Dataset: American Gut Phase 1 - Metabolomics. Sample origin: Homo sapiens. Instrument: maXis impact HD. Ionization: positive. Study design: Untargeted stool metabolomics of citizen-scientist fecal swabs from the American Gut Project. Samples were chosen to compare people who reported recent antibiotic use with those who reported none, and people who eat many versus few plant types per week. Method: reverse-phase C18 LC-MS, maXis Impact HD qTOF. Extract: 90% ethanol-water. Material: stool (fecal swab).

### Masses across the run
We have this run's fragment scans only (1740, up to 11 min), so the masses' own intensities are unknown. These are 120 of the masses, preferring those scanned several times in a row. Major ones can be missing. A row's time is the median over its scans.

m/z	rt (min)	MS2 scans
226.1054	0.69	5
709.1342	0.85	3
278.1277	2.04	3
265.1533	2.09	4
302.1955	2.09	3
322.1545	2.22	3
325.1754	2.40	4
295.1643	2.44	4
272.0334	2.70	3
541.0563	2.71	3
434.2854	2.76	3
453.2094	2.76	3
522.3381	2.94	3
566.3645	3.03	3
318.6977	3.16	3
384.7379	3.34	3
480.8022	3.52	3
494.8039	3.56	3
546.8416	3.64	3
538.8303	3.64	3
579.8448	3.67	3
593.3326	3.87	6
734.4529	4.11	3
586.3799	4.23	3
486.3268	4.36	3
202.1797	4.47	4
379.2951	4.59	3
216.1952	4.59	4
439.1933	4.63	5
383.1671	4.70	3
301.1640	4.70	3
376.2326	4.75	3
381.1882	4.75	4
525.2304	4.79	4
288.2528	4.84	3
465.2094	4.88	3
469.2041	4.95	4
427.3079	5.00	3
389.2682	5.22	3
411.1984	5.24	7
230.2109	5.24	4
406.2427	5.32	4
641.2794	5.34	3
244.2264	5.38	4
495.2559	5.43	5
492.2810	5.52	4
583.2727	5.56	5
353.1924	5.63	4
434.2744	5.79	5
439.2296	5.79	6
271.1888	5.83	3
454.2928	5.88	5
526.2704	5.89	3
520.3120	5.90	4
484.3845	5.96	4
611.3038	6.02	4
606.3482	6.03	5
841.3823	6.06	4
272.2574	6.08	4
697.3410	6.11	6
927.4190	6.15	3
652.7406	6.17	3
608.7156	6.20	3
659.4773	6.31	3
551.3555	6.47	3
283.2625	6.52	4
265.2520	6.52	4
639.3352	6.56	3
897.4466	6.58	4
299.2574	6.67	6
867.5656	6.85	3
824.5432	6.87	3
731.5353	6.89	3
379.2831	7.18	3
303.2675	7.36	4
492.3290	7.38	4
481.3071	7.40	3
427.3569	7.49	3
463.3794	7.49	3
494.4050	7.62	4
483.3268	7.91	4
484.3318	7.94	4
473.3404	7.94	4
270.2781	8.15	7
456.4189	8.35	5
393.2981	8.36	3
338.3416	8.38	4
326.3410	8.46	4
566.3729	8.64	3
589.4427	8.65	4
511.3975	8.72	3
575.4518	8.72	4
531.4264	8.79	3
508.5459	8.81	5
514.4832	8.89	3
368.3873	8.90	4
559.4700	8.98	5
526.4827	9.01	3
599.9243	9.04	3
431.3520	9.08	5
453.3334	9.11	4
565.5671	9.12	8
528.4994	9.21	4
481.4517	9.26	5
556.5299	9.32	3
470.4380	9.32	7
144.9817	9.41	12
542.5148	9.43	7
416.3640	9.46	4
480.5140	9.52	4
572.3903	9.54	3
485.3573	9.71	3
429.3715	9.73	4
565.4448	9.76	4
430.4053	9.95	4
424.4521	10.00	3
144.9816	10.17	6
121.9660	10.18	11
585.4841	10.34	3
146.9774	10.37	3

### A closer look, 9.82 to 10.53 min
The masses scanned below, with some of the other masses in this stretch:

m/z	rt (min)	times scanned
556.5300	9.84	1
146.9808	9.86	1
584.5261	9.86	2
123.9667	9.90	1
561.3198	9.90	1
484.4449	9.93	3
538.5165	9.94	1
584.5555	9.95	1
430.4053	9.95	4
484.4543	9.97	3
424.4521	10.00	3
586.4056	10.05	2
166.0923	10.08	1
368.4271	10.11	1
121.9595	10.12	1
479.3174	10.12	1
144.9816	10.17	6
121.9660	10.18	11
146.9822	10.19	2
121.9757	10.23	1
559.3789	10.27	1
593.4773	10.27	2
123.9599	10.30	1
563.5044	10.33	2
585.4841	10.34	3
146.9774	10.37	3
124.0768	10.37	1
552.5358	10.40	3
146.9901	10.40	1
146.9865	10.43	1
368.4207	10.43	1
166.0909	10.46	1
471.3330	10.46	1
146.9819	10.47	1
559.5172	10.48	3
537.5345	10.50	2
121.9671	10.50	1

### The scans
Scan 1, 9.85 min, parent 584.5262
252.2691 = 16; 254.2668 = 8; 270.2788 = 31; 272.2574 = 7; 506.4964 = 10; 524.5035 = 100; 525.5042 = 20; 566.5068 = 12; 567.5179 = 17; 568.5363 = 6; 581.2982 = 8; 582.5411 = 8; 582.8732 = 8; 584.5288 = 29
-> Ion formula probably C35H70NO5+.
Peak assignments:
252.2691: C17H34N+
270.2788: C17H36NO+
272.2574: C16H34NO2+
524.5035: C33H66NO3+
584.5288: precursor

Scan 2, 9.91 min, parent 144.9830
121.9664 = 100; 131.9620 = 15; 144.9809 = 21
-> Reads as inorganic or metal-containing ion.

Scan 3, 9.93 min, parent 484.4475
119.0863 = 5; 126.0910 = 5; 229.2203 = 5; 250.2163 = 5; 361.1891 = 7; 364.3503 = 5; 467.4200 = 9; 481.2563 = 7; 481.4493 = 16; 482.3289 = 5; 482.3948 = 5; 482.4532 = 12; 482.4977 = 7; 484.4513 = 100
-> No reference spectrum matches. No formula scored well. Precursor loses NH3 to 467.4200. Small ions: 119.0863 C9H11+.

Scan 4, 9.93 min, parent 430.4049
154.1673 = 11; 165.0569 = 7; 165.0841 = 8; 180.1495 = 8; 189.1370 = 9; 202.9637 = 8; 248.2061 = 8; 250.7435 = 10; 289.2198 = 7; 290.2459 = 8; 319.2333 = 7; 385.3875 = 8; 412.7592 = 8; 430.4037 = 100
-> Ion formula probably C29H52NO+. A better scan would help confirm this.

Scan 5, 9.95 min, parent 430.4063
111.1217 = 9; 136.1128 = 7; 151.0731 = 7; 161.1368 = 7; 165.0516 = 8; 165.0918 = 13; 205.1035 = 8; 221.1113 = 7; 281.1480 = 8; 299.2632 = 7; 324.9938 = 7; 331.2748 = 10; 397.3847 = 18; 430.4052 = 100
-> Ion formula probably C29H52NO+. A better scan would help confirm this.

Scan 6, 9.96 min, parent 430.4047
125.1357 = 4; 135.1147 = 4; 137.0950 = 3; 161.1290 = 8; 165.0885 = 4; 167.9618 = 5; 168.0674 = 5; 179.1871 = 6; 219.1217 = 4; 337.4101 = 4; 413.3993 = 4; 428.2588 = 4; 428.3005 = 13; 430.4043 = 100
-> Ion formula probably C29H52NO+. A better scan would help confirm this.

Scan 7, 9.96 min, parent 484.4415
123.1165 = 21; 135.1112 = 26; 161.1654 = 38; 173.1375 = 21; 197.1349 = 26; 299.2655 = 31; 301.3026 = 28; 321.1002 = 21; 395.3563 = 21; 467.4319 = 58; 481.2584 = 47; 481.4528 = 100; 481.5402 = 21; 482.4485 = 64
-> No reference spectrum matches. No formula scored well. Small ions: 161.1654 C8H21N2O+, 123.1165 C9H15+.

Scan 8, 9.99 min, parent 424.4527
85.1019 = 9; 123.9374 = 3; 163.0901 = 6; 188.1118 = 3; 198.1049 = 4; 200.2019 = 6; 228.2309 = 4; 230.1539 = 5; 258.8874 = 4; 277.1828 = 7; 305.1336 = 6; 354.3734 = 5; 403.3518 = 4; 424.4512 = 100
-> Ion formula probably C28H58NO+. A better scan would help confirm this.

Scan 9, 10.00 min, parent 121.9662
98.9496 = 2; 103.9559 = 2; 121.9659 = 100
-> Reads as inorganic or metal-containing ion. A better scan would help confirm this.

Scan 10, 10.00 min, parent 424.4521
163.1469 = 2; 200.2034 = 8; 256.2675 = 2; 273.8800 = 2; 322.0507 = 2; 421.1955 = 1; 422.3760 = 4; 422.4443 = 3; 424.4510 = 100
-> Ion formula probably C28H58NO+. A better scan would help confirm this.

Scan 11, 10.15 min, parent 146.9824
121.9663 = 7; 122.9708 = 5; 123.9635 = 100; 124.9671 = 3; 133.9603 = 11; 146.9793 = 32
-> Reads as inorganic or metal-containing ion.

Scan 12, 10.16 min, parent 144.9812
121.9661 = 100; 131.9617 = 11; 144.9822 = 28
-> Ion formula probably C2H7ClO3P+. Much of the strong signal is not assigned to this ion.

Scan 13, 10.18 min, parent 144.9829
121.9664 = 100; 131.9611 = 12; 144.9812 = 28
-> Reads as inorganic or metal-containing ion.

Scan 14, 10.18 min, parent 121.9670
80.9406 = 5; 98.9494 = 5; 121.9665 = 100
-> Reads as inorganic or metal-containing ion. A better scan would help confirm this.

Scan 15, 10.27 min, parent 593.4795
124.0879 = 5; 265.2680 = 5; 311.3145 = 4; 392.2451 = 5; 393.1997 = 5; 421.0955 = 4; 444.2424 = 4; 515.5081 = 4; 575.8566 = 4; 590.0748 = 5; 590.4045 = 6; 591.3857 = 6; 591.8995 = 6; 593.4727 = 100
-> Ion formula probably C36H65O6+. A better scan would help confirm this.

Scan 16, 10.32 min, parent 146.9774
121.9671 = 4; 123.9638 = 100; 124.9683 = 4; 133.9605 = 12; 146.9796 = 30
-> Reads as inorganic or metal-containing ion.

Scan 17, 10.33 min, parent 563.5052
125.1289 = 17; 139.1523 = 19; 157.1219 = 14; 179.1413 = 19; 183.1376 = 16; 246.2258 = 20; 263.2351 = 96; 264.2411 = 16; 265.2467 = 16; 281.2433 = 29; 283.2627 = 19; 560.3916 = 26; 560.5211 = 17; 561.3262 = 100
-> The ion is C36H67O4+. A better scan would help confirm this. Much of the strong signal is not assigned to this ion.

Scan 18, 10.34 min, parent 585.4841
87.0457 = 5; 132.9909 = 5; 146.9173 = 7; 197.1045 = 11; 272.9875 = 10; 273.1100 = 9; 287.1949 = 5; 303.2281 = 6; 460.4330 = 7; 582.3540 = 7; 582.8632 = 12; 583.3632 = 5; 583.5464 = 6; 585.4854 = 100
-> Ion formula probably C38H65O4+. A better scan would help confirm this.

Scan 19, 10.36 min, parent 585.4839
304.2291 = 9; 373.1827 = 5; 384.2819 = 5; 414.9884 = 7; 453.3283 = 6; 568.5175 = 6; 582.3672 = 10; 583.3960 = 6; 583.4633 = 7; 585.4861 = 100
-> Ion formula probably C38H65O4+. A better scan would help confirm this.

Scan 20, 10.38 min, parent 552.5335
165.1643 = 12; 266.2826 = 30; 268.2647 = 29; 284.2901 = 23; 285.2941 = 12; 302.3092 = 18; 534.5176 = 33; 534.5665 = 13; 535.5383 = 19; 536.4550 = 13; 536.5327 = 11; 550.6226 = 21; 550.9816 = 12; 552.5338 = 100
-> The ion is C35H70NO3+.

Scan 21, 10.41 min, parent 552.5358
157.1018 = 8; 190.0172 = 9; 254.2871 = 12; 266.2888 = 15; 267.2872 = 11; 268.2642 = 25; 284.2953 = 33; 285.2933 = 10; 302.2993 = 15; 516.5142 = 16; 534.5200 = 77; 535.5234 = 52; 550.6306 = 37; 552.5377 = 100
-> The ion is C35H70NO3+. A better scan would help confirm this.

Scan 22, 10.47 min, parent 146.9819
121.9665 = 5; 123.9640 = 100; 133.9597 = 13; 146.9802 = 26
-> Reads as inorganic or metal-containing ion.

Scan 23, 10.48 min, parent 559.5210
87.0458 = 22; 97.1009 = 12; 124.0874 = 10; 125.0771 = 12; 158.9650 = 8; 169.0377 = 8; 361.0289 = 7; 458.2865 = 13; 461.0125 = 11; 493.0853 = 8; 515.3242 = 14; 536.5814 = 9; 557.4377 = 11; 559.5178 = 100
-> Ion formula probably C34H68N2NaO2+. Another ion of the same compound would help confirm this.

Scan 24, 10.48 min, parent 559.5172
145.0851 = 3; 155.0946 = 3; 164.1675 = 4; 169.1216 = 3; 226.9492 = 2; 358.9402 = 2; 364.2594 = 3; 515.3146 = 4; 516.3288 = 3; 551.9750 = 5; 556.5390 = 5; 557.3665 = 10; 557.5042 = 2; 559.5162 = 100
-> Ion formula probably C34H68N2NaO2+. Another ion of the same compound would help confirm this.

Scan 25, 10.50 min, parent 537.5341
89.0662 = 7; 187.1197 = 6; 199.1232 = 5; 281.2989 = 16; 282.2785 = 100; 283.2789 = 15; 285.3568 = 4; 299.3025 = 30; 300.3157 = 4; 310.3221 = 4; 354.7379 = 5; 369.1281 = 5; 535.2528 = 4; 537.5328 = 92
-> [M+H]+ of C34H68N2O2; a weak lead is N-[2-(hexadecanoylamino)ethyl]hexadecanamide, CCCCCCCCCCCCCCCC(=O)NCCNC(=O)CCCCCCCCCCCCCCC or something close to it. Likely class: Fatty Acyls.
Peak assignments:
282.2785: C18H36NO+
537.5328: precursor

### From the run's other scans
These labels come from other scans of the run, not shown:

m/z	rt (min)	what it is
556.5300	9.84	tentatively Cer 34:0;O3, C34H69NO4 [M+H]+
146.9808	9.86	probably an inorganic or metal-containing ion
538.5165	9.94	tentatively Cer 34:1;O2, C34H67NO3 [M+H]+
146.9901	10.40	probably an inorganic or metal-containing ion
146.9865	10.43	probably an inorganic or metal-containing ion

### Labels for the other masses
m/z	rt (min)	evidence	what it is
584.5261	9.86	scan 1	tentatively C35H70NO5+
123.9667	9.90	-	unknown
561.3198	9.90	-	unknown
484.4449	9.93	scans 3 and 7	unknown
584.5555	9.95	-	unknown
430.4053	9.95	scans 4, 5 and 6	tentatively C29H52NO+
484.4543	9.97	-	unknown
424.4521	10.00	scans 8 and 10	tentatively C28H58NO+
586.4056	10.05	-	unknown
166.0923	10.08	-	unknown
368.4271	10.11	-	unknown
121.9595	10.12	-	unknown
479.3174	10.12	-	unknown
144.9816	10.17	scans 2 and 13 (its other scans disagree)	probably an inorganic or metal-containing ion
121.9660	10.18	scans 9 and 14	probably an inorganic or metal-containing ion
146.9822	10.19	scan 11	probably an inorganic or metal-containing ion
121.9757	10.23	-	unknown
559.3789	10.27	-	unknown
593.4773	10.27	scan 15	tentatively C36H65O6+
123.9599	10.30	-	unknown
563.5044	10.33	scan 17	probably C36H67O4+ (the spectrum may be mixed)
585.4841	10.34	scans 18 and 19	tentatively C38H65O4+
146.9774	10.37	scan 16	probably an inorganic or metal-containing ion
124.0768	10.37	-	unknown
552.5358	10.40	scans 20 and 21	probably C35H70NO3+
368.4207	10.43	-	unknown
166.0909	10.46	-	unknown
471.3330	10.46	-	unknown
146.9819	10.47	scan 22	probably an inorganic or metal-containing ion
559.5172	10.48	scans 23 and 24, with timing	probably [M+Na]+ of the molecule that gives 537.5345 (tentatively N-[2-(hexadecanoylamino)ethyl]hexadecanamide or an isomer), usually a lab contaminant
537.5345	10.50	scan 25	tentatively N-[2-(hexadecanoylamino)ethyl]hexadecanamide or an isomer, C34H68N2O2 [M+H]+, usually a lab contaminant
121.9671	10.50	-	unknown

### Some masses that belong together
- At 10.50 min, 2 masses probably come from one molecule, tentatively N-[2-(hexadecanoylamino)ethyl]hexadecanamide or an isomer (C34H68N2O2), usually a lab contaminant: 537.5345 [M+H]+ and 559.5172 [M+Na]+.